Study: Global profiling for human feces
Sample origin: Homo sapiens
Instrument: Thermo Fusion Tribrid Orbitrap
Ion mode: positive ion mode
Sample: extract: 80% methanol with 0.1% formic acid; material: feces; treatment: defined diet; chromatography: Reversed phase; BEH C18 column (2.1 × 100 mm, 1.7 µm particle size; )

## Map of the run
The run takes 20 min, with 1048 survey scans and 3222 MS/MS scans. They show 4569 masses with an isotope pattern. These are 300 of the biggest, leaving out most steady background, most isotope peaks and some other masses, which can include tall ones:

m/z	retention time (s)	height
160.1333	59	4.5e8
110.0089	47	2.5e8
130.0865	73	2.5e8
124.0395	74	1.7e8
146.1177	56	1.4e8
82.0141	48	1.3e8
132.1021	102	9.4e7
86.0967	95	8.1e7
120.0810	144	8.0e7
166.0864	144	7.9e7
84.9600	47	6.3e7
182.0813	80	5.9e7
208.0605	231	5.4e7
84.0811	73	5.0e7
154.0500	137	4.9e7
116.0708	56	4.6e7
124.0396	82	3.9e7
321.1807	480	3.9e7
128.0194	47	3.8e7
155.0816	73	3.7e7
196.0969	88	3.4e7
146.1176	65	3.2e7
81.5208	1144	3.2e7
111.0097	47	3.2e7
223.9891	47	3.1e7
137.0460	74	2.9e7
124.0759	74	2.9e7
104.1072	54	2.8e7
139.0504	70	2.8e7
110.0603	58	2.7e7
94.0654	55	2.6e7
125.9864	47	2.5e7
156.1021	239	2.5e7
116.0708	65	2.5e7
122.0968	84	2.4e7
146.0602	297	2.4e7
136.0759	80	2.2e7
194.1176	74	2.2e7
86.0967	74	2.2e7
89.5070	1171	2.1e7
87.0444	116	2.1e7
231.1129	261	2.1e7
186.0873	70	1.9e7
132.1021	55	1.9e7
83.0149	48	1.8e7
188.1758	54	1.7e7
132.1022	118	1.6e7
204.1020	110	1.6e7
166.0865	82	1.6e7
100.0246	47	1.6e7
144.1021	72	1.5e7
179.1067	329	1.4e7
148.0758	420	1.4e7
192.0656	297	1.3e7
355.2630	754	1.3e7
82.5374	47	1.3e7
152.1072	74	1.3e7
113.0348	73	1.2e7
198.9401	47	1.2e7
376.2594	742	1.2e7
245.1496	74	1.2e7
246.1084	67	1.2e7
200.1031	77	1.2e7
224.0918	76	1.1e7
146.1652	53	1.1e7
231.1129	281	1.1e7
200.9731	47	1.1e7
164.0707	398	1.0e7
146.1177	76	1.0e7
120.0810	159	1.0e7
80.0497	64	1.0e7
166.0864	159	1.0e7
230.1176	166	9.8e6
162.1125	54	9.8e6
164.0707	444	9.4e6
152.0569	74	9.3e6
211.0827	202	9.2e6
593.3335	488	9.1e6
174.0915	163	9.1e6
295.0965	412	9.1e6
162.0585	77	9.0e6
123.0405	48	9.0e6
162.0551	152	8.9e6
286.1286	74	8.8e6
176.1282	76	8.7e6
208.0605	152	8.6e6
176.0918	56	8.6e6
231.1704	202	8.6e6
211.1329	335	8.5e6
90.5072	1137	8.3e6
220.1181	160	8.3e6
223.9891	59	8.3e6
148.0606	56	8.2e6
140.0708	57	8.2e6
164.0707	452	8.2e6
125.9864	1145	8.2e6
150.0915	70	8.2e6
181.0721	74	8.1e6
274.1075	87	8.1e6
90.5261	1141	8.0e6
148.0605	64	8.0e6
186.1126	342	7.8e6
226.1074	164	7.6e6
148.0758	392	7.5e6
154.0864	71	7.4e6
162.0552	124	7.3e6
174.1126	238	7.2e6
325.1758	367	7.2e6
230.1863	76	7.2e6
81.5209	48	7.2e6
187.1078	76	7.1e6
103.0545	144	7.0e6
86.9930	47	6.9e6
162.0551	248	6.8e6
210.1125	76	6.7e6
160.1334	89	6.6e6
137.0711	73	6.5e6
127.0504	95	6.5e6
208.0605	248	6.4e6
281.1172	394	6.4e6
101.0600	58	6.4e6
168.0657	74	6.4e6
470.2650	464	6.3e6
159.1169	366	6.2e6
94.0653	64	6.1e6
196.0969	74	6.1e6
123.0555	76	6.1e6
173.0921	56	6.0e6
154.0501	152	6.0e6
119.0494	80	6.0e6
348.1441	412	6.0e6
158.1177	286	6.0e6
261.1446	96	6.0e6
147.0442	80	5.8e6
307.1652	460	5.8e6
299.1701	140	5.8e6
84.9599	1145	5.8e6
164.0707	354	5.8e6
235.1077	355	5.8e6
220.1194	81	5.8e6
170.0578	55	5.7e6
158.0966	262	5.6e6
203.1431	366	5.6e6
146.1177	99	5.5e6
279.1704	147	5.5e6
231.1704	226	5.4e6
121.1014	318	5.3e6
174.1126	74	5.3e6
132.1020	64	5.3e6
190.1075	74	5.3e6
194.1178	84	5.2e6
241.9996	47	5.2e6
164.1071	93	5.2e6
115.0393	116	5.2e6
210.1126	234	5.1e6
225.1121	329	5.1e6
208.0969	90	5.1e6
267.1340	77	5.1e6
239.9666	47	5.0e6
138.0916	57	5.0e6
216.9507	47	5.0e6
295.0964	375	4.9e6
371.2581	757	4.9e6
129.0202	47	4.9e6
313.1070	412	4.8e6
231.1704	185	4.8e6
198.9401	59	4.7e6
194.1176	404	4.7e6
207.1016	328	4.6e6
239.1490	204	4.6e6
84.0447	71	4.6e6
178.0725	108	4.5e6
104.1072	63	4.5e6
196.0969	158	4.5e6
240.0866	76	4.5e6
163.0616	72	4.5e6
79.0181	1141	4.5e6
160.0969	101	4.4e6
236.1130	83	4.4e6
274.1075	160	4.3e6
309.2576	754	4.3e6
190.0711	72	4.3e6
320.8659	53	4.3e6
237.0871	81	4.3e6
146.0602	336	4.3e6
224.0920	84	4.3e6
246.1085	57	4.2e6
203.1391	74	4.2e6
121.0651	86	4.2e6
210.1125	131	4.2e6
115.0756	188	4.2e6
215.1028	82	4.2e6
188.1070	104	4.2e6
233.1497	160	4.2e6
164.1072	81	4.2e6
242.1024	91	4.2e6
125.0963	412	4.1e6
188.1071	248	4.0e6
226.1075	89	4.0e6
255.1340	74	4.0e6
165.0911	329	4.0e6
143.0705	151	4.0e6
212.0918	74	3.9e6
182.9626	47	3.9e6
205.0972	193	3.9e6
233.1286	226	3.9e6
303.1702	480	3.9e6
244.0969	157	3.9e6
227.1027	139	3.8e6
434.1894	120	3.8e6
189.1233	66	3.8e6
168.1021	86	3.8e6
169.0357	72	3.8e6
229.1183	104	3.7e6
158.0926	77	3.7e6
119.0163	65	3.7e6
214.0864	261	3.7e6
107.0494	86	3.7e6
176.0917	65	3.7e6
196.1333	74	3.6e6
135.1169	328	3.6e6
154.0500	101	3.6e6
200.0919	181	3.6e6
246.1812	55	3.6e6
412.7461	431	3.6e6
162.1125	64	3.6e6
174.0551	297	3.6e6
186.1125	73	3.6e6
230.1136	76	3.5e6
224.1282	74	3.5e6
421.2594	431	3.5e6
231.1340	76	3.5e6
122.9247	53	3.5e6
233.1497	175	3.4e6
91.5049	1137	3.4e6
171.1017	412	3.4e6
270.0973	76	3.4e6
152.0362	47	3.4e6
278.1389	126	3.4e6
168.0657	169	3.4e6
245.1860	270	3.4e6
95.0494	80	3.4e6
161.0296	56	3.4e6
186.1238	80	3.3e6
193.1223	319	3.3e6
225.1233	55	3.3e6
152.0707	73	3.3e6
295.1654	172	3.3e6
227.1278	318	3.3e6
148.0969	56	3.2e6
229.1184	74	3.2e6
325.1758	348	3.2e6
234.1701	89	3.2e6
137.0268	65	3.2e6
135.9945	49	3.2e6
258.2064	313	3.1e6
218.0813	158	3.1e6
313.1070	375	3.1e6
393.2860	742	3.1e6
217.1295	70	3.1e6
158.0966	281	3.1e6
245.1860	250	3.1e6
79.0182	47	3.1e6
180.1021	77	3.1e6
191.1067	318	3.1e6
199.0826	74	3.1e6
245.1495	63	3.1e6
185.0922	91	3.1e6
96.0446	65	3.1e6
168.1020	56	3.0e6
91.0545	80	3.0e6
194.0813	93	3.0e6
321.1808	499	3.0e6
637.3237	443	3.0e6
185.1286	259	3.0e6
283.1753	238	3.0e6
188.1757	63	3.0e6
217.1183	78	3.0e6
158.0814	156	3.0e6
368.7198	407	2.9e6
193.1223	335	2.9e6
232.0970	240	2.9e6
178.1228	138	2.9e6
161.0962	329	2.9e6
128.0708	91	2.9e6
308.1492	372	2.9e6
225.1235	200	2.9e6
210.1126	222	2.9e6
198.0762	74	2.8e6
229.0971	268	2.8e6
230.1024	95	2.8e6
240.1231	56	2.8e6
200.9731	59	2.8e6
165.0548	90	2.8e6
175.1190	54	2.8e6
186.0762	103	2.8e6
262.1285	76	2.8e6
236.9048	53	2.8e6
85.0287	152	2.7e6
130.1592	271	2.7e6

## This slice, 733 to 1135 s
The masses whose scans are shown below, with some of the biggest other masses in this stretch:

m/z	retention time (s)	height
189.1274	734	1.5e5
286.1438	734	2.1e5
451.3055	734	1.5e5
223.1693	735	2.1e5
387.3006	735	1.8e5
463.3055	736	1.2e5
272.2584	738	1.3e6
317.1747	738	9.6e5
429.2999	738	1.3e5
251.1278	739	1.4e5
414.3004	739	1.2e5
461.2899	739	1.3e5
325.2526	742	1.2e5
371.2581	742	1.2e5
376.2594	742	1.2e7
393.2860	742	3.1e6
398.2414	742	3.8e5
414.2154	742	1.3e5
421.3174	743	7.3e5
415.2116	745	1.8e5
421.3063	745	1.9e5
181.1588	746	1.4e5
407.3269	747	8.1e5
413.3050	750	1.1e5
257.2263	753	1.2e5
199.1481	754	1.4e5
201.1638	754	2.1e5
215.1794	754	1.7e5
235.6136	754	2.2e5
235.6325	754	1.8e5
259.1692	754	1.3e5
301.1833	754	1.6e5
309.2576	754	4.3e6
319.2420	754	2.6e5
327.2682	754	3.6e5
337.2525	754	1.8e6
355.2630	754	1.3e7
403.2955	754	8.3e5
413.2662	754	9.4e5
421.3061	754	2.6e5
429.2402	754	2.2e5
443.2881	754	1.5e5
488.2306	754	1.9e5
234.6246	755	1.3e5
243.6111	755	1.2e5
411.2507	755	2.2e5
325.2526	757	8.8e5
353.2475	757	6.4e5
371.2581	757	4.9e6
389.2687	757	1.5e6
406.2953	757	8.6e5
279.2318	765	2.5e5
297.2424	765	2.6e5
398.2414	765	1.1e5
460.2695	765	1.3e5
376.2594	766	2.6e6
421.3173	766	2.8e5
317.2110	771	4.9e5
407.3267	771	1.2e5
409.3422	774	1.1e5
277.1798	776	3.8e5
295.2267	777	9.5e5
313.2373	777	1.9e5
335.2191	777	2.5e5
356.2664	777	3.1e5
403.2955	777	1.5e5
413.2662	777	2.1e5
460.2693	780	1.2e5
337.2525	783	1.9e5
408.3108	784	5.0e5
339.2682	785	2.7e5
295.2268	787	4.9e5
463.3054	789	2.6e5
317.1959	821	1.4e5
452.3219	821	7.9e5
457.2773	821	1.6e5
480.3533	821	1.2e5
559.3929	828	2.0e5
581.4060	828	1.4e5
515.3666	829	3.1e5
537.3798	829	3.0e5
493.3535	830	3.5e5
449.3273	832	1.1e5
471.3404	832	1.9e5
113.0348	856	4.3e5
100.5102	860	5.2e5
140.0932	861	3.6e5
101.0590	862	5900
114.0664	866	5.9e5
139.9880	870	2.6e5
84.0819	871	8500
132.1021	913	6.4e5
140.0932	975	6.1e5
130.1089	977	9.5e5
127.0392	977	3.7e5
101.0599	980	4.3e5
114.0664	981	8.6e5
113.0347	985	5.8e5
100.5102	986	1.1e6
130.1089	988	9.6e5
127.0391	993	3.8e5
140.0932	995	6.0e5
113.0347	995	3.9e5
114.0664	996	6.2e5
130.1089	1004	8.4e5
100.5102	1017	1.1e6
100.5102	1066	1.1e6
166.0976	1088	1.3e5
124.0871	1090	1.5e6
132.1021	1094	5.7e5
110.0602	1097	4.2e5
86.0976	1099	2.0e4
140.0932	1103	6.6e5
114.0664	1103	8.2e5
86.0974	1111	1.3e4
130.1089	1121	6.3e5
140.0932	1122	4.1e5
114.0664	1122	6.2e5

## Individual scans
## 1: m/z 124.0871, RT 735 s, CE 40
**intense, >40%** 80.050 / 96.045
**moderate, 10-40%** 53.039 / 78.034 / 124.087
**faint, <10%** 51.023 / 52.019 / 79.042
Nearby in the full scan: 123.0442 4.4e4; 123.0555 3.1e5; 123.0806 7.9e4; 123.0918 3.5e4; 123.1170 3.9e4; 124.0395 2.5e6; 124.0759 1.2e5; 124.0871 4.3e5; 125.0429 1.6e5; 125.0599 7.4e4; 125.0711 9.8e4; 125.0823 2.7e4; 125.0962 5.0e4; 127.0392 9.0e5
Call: Ion C6H10N3+, likely [M+H]+ of C6H9N3; structure open. (p = 0.99).
Structure candidates for C6H9N3 [M+H]+, most likely first: benzene-1,3,5-triamine, Nc1cc(N)cc(N)c1 0.12; 2,5-dimethylpyrimidin-4-amine, Cc1ncc(C)c(N)n1 0.05; 2-amino-4,6-dimethylpyrimidine, Cc1cc(C)nc(N)n1 0.04; none of these 0.79
Peak formulas, by exact mass: 51.023: C4H3+ (C2H7N3 lost); 52.019: C3H2N+ (C3H8N2 lost); 53.039: C4H5+ (C2H5N3 lost); 78.034: C5H4N+ (CH6N2 lost); 80.050: C5H6N+ (CH4N2 lost); 124.087: C6H10N3+ precursor

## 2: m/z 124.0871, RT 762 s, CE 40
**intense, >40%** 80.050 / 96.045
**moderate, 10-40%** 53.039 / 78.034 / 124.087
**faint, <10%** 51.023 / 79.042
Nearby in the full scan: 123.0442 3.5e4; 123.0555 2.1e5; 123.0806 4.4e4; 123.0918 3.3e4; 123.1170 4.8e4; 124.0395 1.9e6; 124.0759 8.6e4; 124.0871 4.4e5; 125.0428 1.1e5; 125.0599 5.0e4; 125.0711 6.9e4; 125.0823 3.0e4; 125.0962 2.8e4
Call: Ion C6H10N3+, likely [M+H]+ of C6H9N3; structure open. (p = 0.99).
Structure candidates for C6H9N3 [M+H]+, most likely first: benzene-1,3,5-triamine, Nc1cc(N)cc(N)c1 0.12; 2,5-dimethylpyrimidin-4-amine, Cc1ncc(C)c(N)n1 0.05; 2-amino-4,6-dimethylpyrimidine, Cc1cc(C)nc(N)n1 0.04; none of these 0.79
Peak formulas, by exact mass: 51.023: C4H3+ (C2H7N3 lost); 53.039: C4H5+ (C2H5N3 lost); 78.034: C5H4N+ (CH6N2 lost); 80.050: C5H6N+ (CH4N2 lost); 124.087: C6H10N3+ precursor

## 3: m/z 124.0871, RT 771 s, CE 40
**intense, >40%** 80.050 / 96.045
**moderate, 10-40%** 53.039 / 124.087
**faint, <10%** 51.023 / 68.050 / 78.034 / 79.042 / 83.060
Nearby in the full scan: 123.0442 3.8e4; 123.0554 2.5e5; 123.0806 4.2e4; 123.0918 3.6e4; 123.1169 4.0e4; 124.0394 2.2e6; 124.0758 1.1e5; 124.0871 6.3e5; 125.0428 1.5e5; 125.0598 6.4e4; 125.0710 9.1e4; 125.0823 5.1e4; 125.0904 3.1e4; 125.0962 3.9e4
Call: Ion C6H10N3+, likely [M+H]+ of C6H9N3; structure open. (p = 0.99) The spectrum may be mixed.
Structure candidates for C6H9N3 [M+H]+, most likely first: benzene-1,3,5-triamine, Nc1cc(N)cc(N)c1 0.12; 2,5-dimethylpyrimidin-4-amine, Cc1ncc(C)c(N)n1 0.05; 2-amino-4,6-dimethylpyrimidine, Cc1cc(C)nc(N)n1 0.04; none of these 0.79
Peak formulas, by exact mass: 51.023: C4H3+ (C2H7N3 lost); 53.039: C4H5+ (C2H5N3 lost); 68.050: C4H6N+ (C2H4N2 lost); 78.034: C5H4N+ (CH6N2 lost); 80.050: C5H6N+ (CH4N2 lost); 83.060: C4H7N2+ (C2H3N lost); 124.087: C6H10N3+ precursor

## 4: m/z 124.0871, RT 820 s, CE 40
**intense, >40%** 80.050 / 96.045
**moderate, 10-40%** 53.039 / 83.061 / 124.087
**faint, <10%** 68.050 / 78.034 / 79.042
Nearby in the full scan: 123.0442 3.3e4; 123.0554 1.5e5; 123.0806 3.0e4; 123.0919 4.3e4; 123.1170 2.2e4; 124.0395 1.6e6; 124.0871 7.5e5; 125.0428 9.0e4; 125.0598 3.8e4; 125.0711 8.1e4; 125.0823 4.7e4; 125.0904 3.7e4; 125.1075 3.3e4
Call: Ion C6H10N3+, likely [M+H]+ of C6H9N3; structure open. (p = 0.99) The spectrum may be mixed.
Structure candidates for C6H9N3 [M+H]+, most likely first: benzene-1,3,5-triamine, Nc1cc(N)cc(N)c1 0.12; 2,5-dimethylpyrimidin-4-amine, Cc1ncc(C)c(N)n1 0.05; 2-amino-4,6-dimethylpyrimidine, Cc1cc(C)nc(N)n1 0.04; none of these 0.79
Peak formulas, by exact mass: 53.039: C4H5+ (C2H5N3 lost); 68.050: C4H6N+ (C2H4N2 lost); 78.034: C5H4N+ (CH6N2 lost); 80.050: C5H6N+ (CH4N2 lost); 83.061: C4H7N2+ (C2H3N lost); 124.087: C6H10N3+ precursor

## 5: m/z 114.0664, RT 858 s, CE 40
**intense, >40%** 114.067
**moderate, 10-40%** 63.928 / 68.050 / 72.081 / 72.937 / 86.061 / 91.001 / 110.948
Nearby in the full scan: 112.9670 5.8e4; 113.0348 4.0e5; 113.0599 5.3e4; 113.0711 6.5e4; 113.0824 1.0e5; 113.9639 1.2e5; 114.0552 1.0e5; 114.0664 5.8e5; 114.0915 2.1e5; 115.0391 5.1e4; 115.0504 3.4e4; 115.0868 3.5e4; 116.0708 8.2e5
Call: Ion C4H8N3O+, likely [M+H]+ of C4H7N3O; structure open.

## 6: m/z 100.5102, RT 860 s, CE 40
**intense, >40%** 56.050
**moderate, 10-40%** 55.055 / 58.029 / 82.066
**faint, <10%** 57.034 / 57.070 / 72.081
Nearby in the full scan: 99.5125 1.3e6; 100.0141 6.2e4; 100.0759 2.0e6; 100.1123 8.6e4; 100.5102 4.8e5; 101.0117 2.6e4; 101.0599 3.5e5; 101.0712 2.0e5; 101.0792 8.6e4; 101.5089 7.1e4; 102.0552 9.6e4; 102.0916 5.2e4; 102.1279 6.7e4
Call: Not annotated. The spectrum may be mixed.

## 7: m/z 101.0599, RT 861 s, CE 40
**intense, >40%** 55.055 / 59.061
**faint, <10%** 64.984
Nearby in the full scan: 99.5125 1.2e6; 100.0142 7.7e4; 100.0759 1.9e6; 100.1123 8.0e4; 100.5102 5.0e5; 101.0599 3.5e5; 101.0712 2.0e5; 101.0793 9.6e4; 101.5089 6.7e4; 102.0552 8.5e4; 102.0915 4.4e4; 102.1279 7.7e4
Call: Ion C5H9O2+, likely [M+H]+ of C5H8O2; structure open. Much of the strong signal is not assigned to this ion. The spectrum may be mixed.

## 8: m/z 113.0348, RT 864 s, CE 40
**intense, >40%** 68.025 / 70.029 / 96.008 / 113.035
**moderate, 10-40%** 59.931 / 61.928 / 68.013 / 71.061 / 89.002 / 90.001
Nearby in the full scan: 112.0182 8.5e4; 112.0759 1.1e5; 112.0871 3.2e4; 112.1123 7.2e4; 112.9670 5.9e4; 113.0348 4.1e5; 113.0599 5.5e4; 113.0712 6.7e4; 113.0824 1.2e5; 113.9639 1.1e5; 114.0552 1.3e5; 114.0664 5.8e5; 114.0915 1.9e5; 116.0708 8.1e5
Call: [M+H]+ of C4H4N2O2; best candidate, uncertain: Uracil, O=c1cc[nH]c(=O)[nH]1.

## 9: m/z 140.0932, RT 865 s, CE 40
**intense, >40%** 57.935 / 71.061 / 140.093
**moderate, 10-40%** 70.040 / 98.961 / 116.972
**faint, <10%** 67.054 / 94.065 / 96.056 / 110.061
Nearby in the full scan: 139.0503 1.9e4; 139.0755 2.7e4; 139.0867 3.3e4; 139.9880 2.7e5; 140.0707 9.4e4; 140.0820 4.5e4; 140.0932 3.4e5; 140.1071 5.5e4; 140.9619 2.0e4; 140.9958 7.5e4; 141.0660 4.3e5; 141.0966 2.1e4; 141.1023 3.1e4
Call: Ion C5H10N5+, likely [M+H]+ of C5H9N5; structure open. The spectrum may be mixed.

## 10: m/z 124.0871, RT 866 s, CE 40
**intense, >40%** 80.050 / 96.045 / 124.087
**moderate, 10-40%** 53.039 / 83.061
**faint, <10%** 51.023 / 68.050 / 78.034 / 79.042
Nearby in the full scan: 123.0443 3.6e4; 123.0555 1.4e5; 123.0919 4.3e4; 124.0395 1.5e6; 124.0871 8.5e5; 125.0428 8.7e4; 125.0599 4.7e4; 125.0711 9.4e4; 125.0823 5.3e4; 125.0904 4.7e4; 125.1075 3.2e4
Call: Ion C6H10N3+, likely [M+H]+ of C6H9N3; structure open. (p = 0.99) The spectrum may be mixed.
Structure candidates for C6H9N3 [M+H]+, most likely first: benzene-1,3,5-triamine, Nc1cc(N)cc(N)c1 0.12; 2,5-dimethylpyrimidin-4-amine, Cc1ncc(C)c(N)n1 0.05; 2-amino-4,6-dimethylpyrimidine, Cc1cc(C)nc(N)n1 0.04; none of these 0.79
Peak formulas, by exact mass: 51.023: C4H3+ (C2H7N3 lost); 53.039: C4H5+ (C2H5N3 lost); 68.050: C4H6N+ (C2H4N2 lost); 78.034: C5H4N+ (CH6N2 lost); 80.050: C5H6N+ (CH4N2 lost); 83.061: C4H7N2+ (C2H3N lost); 124.087: C6H10N3+ precursor

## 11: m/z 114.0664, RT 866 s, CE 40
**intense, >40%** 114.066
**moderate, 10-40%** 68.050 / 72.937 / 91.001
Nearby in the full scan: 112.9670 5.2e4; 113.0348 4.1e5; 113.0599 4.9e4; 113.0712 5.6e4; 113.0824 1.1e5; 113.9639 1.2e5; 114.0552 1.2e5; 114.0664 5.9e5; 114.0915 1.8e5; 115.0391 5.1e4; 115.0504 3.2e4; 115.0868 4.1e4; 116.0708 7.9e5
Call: Ion C4H8N3O+, likely [M+H]+ of C4H7N3O; structure open.

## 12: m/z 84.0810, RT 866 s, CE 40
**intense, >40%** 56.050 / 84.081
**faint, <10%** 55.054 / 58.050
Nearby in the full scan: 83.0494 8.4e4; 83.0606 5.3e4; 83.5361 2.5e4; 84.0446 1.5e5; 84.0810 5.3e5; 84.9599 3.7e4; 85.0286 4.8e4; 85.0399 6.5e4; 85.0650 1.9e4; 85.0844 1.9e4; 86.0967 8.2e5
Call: Ion C5H10N+, likely [M+H]+ of C5H9N; structure open. (p = 0.79).
Structure candidates for C5H9N [M+H]+, most likely first: Pentanenitrile, CCCCC#N 0.22; 2-Methylbutyronitrile, CCC(C)C#N 0.08; 2-ethyl-3-methyl-2H-azirine, CCC1N=C1C 0.06; none of these 0.64
Peak formulas, by exact mass: 55.054: C4H7+ (CH3N lost); 56.050: C3H6N+ (C2H4 lost); 84.081: C5H10N+ precursor

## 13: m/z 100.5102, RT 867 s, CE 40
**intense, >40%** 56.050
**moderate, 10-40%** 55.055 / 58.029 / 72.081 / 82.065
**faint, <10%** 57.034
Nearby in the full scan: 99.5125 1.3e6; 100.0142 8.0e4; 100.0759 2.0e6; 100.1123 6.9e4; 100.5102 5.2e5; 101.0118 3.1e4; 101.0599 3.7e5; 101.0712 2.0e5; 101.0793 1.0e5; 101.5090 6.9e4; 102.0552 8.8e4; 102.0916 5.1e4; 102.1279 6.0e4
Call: Not annotated. The spectrum may be mixed.

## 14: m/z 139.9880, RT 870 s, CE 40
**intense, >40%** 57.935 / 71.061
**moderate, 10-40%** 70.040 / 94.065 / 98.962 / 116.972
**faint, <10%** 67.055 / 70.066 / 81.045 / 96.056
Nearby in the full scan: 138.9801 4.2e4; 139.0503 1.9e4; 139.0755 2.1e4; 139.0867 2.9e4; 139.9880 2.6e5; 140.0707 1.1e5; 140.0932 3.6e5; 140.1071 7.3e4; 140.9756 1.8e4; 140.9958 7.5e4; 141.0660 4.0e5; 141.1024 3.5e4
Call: Unknown. The spectrum may be mixed.

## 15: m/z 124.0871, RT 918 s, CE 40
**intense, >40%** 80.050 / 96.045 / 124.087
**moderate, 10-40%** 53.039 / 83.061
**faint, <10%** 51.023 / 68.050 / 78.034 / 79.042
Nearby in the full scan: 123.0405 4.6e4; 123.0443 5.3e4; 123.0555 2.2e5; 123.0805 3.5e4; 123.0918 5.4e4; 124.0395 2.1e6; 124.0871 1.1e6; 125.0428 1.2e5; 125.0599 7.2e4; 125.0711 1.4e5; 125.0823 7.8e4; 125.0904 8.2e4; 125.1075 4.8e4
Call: Ion C6H10N3+, likely [M+H]+ of C6H9N3; structure open. (p = 0.99) The spectrum may be mixed.
Structure candidates for C6H9N3 [M+H]+, most likely first: benzene-1,3,5-triamine, Nc1cc(N)cc(N)c1 0.12; 2,5-dimethylpyrimidin-4-amine, Cc1ncc(C)c(N)n1 0.05; 2-amino-4,6-dimethylpyrimidine, Cc1cc(C)nc(N)n1 0.04; none of these 0.79
Peak formulas, by exact mass: 51.023: C4H3+ (C2H7N3 lost); 53.039: C4H5+ (C2H5N3 lost); 68.050: C4H6N+ (C2H4N2 lost); 78.034: C5H4N+ (CH6N2 lost); 80.050: C5H6N+ (CH4N2 lost); 83.061: C4H7N2+ (C2H3N lost); 124.087: C6H10N3+ precursor

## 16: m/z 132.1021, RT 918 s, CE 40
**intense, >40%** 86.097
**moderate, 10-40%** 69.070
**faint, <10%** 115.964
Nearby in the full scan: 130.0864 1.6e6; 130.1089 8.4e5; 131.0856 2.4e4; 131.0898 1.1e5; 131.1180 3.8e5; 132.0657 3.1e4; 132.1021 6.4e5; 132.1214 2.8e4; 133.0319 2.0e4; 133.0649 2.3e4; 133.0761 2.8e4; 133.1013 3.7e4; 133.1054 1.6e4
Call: [M+H]+ of C6H13NO2; a weak lead is Isoleucine, CCC(C)C(N)C(=O)O or something close to it. (p = 0.52). Class: Carboxylic acids and derivatives.
Structure candidates for C6H13NO2 [M+H]+, most likely first: Isoleucine, CCC(C)C(N)C(=O)O 0.26; Leucine, CC(C)CC(N)C(=O)O 0.09; Norleucine, CCCCC(N)C(=O)O 0.03; none of these 0.62
Peak formulas, by exact mass: 69.070: C5H9+ (CH5NO2 lost); 86.097: C5H12N+ (CH2O2 lost)

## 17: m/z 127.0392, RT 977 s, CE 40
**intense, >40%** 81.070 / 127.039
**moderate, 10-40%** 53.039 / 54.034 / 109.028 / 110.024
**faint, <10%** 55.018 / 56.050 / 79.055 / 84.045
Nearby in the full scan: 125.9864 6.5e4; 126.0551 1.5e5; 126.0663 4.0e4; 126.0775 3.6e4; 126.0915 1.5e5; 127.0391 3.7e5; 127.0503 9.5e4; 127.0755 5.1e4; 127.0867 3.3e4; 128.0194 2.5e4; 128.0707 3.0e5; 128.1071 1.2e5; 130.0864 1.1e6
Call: Ion formula C6H7O3+; adduct and structure open.

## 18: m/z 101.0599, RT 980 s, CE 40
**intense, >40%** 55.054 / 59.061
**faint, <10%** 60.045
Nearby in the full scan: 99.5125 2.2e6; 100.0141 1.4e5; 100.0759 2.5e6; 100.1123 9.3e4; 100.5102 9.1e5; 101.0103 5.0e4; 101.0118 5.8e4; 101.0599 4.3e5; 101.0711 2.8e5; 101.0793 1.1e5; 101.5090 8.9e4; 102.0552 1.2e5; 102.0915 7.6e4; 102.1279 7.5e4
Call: Ion formula C5H9O2+; adduct and structure open. Much of the strong signal is not assigned to this ion. The spectrum may be mixed.

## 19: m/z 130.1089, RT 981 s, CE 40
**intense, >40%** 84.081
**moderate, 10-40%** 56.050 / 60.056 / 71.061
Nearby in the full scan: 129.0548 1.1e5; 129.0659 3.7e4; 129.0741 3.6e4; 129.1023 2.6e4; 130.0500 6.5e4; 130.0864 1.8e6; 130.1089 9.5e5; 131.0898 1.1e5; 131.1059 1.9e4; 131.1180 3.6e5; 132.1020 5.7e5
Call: Ion C4H12N5+, likely [M+H]+ of C4H11N5; structure open. Much of the strong signal is not assigned to this ion. The spectrum may be mixed.

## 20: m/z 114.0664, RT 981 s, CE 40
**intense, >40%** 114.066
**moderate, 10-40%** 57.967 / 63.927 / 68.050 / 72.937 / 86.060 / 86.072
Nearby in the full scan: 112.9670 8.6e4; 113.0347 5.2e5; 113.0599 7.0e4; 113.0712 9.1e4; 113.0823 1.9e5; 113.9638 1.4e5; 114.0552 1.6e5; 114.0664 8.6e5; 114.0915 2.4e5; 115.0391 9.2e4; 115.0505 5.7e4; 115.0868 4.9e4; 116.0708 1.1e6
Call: Ion C4H8N3O+, likely [M+H]+ of C4H7N3O; structure open.

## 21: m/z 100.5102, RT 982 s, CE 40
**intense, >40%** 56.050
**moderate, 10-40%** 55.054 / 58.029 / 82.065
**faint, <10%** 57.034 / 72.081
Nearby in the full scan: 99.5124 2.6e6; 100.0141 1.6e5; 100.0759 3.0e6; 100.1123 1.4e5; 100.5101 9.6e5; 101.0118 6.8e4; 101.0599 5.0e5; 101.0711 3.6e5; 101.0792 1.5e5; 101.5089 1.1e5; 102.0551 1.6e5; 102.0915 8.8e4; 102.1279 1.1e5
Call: Unassigned. The spectrum may be mixed.

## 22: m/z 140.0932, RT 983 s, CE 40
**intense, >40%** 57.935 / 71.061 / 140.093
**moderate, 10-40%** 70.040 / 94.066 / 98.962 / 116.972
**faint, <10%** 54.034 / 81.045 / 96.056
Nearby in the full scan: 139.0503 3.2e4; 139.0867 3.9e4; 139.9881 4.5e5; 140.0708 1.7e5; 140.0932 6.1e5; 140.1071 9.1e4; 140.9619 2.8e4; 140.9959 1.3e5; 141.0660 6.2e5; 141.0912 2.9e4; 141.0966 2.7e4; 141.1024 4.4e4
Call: Ion C5H10N5+, likely [M+H]+ of C5H9N5; structure open. The spectrum may be mixed.

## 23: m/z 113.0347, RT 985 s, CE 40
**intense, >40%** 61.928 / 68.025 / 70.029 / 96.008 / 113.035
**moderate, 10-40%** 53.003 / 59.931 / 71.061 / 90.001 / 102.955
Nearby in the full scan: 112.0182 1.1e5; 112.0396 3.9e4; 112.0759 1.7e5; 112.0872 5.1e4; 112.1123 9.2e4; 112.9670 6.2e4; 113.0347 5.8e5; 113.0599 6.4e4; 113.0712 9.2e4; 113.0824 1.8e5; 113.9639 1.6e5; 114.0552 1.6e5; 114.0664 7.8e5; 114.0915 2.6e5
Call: [M+H]+ of C4H4N2O2; best candidate, uncertain: Uracil, O=c1cc[nH]c(=O)[nH]1.

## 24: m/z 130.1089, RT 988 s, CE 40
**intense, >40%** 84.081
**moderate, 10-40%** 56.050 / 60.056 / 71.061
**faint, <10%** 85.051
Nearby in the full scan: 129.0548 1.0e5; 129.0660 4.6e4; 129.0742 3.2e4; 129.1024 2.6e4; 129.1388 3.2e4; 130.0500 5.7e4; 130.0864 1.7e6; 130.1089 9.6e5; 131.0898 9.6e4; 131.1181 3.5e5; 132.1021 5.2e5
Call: Ion C4H12N5+, likely [M+H]+ of C4H11N5; structure open. Much of the strong signal is not assigned to this ion. The spectrum may be mixed.

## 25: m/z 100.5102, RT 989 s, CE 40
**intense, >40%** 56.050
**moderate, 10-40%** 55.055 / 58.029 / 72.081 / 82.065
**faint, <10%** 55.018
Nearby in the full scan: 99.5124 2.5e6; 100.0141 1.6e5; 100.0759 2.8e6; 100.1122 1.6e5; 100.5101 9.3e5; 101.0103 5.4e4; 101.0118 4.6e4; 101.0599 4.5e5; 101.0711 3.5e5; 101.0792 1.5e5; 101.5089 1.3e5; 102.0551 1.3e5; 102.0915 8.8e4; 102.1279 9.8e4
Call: No confident match or formula. The spectrum may be mixed.

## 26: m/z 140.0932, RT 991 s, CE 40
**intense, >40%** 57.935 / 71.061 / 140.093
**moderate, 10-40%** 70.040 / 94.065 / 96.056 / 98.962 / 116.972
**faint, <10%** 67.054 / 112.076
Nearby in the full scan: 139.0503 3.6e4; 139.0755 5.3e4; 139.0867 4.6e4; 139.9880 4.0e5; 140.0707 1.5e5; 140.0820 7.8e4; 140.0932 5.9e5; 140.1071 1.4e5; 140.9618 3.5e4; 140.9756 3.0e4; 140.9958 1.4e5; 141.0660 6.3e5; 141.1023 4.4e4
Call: Ion C5H10N5+, likely [M+H]+ of C5H9N5; structure open. The spectrum may be mixed.

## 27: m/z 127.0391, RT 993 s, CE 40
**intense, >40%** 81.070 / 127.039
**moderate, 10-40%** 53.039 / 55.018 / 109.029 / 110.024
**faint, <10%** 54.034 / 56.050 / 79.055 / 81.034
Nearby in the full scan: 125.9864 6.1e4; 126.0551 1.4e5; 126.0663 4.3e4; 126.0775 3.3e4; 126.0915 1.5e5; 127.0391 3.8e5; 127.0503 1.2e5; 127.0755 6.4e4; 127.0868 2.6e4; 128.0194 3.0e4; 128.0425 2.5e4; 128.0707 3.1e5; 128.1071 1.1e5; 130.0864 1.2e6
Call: Ion formula C6H7O3+; adduct and structure open.

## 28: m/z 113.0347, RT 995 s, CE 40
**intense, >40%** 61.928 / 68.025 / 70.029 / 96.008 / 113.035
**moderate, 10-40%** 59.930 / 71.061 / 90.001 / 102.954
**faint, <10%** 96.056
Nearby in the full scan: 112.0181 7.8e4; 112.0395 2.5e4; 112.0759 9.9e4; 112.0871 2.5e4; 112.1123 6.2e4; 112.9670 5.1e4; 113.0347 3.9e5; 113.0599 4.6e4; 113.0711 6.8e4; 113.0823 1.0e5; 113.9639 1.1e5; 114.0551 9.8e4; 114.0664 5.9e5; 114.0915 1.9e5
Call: [M+H]+ of C4H4N2O2; best candidate, uncertain: Uracil, O=c1cc[nH]c(=O)[nH]1.

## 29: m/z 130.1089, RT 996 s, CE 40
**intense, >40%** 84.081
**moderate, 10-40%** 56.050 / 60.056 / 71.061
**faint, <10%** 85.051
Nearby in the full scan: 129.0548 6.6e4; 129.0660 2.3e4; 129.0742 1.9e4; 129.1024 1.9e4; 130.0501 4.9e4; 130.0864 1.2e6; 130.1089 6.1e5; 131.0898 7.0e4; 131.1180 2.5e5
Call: Ion C4H12N5+, likely [M+H]+ of C4H11N5; structure open. Much of the strong signal is not assigned to this ion. The spectrum may be mixed.

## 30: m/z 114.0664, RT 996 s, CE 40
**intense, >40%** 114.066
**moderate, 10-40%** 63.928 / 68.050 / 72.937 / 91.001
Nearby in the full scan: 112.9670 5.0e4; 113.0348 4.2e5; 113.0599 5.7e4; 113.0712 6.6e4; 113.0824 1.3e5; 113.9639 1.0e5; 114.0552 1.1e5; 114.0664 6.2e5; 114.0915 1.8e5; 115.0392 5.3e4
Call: Ion formula C4H8N3O+; adduct and structure open.

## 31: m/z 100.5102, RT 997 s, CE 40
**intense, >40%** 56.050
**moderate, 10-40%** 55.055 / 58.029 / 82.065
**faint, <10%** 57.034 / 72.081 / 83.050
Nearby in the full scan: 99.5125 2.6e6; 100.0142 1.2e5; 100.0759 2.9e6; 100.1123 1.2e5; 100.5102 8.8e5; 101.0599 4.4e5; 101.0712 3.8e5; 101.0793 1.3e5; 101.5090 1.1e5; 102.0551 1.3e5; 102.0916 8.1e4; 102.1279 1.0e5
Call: Unknown. The spectrum may be mixed.

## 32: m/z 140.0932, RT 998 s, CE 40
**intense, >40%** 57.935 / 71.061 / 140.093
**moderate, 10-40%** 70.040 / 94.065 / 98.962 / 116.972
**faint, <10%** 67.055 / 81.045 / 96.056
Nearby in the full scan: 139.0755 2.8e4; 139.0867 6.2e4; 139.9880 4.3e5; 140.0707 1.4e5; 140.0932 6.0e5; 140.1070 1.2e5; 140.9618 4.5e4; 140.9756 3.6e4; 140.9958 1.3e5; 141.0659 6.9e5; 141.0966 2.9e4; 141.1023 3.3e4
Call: Ion C5H10N5+, likely [M+H]+ of C5H9N5; structure open. The spectrum may be mixed.

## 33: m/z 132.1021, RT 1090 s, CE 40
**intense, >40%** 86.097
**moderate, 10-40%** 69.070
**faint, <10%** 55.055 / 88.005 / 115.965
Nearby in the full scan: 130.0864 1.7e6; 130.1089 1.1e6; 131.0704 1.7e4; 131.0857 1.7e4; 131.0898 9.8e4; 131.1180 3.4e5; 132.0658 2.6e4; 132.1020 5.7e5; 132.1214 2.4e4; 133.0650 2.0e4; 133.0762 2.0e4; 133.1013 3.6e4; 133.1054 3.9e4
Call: Likely Leucine, CC(C)CC(N)C(=O)O or a close isomer (C6H13NO2, [M+H]+). (p = 0.76). Class: Carboxylic acids and derivatives.
Structure candidates for C6H13NO2 [M+H]+, most likely first: Leucine, CC(C)CC(N)C(=O)O 0.40; none of these 0.60
Peak formulas, by exact mass: 55.055: C4H7+ (C2H7NO2 lost); 69.070: C5H9+ (CH5NO2 lost); 86.097: C5H12N+ (CH2O2 lost)

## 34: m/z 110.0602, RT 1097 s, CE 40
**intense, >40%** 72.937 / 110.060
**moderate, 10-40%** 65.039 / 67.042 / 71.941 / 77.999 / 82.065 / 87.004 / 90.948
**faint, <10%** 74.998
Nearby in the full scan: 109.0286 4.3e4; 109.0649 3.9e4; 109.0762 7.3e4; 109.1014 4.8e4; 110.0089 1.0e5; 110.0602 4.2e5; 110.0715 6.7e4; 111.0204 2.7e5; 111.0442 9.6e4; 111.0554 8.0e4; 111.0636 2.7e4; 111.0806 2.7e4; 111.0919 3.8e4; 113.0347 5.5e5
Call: Tentative composition C6H8NO+.

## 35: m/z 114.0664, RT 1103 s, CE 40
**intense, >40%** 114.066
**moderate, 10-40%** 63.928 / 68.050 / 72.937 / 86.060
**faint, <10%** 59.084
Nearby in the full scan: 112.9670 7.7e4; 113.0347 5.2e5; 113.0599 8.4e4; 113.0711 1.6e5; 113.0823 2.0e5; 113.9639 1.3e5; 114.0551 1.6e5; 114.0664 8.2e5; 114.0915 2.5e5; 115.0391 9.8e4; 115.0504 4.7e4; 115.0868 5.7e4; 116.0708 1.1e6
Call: Ion C4H8N3O+, likely [M+H]+ of C4H7N3O; structure open.

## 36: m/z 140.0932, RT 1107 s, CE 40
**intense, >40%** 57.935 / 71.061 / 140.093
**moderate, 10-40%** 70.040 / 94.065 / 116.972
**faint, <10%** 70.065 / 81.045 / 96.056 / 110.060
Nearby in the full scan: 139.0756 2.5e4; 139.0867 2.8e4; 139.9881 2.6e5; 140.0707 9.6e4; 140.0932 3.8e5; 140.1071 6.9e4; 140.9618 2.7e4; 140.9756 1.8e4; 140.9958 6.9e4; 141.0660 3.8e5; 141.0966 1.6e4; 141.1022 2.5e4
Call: Ion C5H10N5+, likely [M+H]+ of C5H9N5; structure open. The spectrum may be mixed.

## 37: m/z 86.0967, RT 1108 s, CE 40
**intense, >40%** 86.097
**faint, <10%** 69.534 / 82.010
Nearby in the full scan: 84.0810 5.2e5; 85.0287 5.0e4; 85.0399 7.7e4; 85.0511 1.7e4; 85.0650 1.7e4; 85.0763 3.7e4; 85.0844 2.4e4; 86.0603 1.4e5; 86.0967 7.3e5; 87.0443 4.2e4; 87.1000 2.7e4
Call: Ion formula C5H12N+; adduct and structure open. This scan alone may not settle the call.

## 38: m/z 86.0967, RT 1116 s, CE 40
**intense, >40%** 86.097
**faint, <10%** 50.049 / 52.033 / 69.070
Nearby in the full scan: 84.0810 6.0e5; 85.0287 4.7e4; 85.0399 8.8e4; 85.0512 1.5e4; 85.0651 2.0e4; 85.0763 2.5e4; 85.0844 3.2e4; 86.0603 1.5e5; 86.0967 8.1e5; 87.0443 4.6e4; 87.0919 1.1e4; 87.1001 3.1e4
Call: Ion formula C5H12N+; adduct and structure open.

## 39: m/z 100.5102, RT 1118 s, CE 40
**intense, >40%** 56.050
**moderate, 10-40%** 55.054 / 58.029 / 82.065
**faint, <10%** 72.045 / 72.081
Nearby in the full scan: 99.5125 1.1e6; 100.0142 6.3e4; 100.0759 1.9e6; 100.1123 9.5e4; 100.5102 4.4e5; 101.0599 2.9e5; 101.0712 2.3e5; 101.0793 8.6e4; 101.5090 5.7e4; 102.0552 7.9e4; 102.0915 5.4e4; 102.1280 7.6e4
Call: No annotation. The spectrum may be mixed.

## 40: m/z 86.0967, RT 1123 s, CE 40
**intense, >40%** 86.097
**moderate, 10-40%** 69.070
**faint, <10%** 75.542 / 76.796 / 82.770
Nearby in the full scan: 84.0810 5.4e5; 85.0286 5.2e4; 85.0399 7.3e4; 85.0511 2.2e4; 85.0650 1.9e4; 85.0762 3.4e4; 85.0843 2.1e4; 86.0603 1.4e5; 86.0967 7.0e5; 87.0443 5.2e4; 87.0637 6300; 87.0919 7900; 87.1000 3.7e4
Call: Ion formula C5H12N+; adduct and structure open. This scan alone may not settle the call.

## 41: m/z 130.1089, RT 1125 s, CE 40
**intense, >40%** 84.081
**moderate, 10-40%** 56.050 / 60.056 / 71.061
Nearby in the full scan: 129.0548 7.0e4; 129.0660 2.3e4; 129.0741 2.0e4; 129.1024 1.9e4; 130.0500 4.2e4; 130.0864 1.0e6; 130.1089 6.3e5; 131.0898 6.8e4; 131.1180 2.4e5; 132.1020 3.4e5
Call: Ion C4H12N5+, likely [M+H]+ of C4H11N5; structure open. Much of the strong signal is not assigned to this ion. The spectrum may be mixed.

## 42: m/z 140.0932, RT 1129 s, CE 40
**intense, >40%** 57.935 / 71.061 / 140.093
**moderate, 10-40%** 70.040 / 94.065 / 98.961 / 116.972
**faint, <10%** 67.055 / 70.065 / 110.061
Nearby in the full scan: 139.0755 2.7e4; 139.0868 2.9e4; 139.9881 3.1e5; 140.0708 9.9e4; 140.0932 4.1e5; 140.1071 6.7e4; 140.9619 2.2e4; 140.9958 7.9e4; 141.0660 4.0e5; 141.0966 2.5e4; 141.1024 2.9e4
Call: Ion C5H10N5+, likely [M+H]+ of C5H9N5; structure open. The spectrum may be mixed.

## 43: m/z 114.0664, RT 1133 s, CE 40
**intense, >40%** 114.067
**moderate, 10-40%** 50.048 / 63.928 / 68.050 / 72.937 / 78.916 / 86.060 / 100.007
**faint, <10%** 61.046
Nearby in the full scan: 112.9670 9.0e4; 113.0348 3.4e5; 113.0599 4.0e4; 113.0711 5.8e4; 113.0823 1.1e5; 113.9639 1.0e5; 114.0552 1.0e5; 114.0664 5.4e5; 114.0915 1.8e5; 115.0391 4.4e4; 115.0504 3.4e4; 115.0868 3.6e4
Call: Ion C4H8N3O+, likely [M+H]+ of C4H7N3O; structure open.

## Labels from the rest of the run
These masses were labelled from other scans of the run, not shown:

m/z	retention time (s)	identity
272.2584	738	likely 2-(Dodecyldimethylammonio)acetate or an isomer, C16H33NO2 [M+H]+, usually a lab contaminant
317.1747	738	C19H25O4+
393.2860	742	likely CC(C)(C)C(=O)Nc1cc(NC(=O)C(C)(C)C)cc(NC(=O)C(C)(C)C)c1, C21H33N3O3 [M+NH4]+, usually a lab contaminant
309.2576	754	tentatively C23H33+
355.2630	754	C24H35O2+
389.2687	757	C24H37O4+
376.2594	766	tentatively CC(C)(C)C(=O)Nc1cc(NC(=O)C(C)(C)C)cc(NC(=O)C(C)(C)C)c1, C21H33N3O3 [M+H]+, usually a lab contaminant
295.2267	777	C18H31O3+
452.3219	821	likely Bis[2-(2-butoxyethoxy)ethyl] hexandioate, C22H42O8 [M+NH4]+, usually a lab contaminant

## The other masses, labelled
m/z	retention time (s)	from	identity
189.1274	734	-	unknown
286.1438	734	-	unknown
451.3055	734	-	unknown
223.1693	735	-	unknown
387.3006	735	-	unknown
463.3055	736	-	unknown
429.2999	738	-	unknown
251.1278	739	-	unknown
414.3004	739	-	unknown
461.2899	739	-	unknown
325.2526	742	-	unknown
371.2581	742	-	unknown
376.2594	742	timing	probably [M+H]+ of the molecule that gives 393.2860 (C21H33N3O3), usually a lab contaminant
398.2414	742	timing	probably [M+Na]+ of the molecule that gives 393.2860 (C21H33N3O3), usually a lab contaminant
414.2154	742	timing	probably [M+K]+ of the molecule that gives 393.2860 (C21H33N3O3), usually a lab contaminant
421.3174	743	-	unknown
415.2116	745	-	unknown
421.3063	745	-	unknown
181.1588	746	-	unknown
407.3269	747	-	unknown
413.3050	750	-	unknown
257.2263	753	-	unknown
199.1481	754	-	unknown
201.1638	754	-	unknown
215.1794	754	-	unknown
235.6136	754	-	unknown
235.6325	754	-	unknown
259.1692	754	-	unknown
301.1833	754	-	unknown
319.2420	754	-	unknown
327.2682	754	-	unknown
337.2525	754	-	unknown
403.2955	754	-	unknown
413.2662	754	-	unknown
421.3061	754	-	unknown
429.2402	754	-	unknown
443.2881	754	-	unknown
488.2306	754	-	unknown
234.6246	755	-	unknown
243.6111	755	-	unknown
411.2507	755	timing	probably [M+Na]+ of the molecule that gives 389.2687 (C24H36O4)
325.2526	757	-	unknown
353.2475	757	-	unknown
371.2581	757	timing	probably [M+H-H2O]+ of the molecule that gives 389.2687 (C24H36O4)
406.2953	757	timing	probably [M+NH4]+ of the molecule that gives 389.2687 (C24H36O4)
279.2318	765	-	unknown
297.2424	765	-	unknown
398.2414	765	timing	probably [M+Na]+ of the molecule that gives 376.2594 (C21H33N3O3), usually a lab contaminant
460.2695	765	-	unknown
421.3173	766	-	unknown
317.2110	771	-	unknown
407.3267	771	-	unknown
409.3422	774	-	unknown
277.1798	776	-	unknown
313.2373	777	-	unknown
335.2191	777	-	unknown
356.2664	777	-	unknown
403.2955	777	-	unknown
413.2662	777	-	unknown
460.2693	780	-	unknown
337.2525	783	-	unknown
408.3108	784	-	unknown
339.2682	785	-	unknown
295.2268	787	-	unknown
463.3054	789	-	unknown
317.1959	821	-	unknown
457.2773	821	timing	probably [M+Na]+ of the molecule that gives 452.3219 (likely Bis[2-(2-butoxyethoxy)ethyl] hexandioate), usually a lab contaminant
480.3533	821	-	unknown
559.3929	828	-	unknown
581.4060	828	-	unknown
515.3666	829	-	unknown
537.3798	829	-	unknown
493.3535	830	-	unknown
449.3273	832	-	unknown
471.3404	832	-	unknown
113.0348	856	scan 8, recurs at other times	tentatively Uracil, C4H4N2O2 [M+H]+ (perhaps background, or a peak's tail)
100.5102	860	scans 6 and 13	unknown
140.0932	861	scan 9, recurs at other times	probably C5H9N5 [M+H]+ (the spectrum may be mixed) (perhaps background, or a peak's tail)
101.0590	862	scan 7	probably C5H8O2 [M+H]+ (the spectrum may be mixed)
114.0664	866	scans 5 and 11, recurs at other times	probably C4H7N3O [M+H]+ (perhaps background, or a peak's tail)
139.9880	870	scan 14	unknown
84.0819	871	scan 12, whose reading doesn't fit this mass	unknown
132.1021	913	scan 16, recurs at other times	tentatively Isoleucine or an isomer, C6H13NO2 [M+H]+ (perhaps background, or a peak's tail)
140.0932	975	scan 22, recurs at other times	probably C5H9N5 [M+H]+ (the spectrum may be mixed) (perhaps background, or a peak's tail)
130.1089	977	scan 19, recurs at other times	probably C4H11N5 [M+H]+ (the spectrum may be mixed) (perhaps background, or a peak's tail)
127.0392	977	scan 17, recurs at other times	probably C6H7O3+ (perhaps background, or a peak's tail)
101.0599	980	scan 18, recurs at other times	probably C5H9O2+ (the spectrum may be mixed) (perhaps background, or a peak's tail)
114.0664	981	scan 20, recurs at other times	probably C4H7N3O [M+H]+ (perhaps background, or a peak's tail)
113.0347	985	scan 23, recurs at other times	tentatively Uracil, C4H4N2O2 [M+H]+ (perhaps background, or a peak's tail)
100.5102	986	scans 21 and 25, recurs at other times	unknown (perhaps background, or a peak's tail)
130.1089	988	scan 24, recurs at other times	probably C4H11N5 [M+H]+ (the spectrum may be mixed) (perhaps background, or a peak's tail)
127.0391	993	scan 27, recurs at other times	probably C6H7O3+ (perhaps background, or a peak's tail)
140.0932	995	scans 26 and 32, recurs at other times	probably C5H9N5 [M+H]+ (the spectrum may be mixed) (perhaps background, or a peak's tail)
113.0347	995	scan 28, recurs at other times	tentatively Uracil, C4H4N2O2 [M+H]+ (perhaps background, or a peak's tail)
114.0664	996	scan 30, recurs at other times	probably C4H8N3O+ (perhaps background, or a peak's tail)
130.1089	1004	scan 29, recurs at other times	probably C4H11N5 [M+H]+ (the spectrum may be mixed) (perhaps background, or a peak's tail)
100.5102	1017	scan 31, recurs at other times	unknown (perhaps background, or a peak's tail)
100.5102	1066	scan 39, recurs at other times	unknown (perhaps background, or a peak's tail)
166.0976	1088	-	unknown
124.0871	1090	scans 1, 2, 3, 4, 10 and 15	probably C6H9N3 [M+H]+
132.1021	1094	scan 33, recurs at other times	likely Leucine or an isomer, C6H13NO2 [M+H]+ (perhaps background, or a peak's tail)
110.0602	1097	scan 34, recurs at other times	tentatively C6H8NO+ (perhaps background, or a peak's tail)
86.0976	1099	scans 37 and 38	probably C5H12N+
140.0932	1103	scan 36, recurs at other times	probably C5H9N5 [M+H]+ (the spectrum may be mixed) (perhaps background, or a peak's tail)
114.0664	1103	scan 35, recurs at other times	probably C4H7N3O [M+H]+ (perhaps background, or a peak's tail)
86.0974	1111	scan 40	probably C5H12N+
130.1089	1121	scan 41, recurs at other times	probably C4H11N5 [M+H]+ (the spectrum may be mixed) (perhaps background, or a peak's tail)
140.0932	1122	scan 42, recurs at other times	probably C5H9N5 [M+H]+ (the spectrum may be mixed) (perhaps background, or a peak's tail)
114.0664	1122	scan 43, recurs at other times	probably C4H7N3O [M+H]+ (perhaps background, or a peak's tail)

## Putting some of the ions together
- At 742 s, 4 masses probably come from one molecule, likely CC(C)(C)C(=O)Nc1cc(NC(=O)C(C)(C)C)cc(NC(=O)C(C)(C)C)c1 (C21H33N3O3), usually a lab contaminant: 393.2860 [M+NH4]+, 376.2594 [M+H]+, 398.2414 [M+Na]+ and 414.2154 [M+K]+.
- At 757 s, 4 masses probably come from one molecule, C24H36O4: 389.2687 [M+H]+, 411.2507 [M+Na]+, 406.2953 [M+NH4]+ and 371.2581 [M+H-H2O]+.
- At 766 s, 2 masses probably come from one molecule, tentatively CC(C)(C)C(=O)Nc1cc(NC(=O)C(C)(C)C)cc(NC(=O)C(C)(C)C)c1 (C21H33N3O3), usually a lab contaminant: 376.2594 [M+H]+ and 398.2414 [M+Na]+.
- At 821 s, 2 masses probably come from one molecule, likely Bis[2-(2-butoxyethoxy)ethyl] hexandioate (C22H42O8), usually a lab contaminant: 452.3219 [M+NH4]+ and 457.2773 [M+Na]+.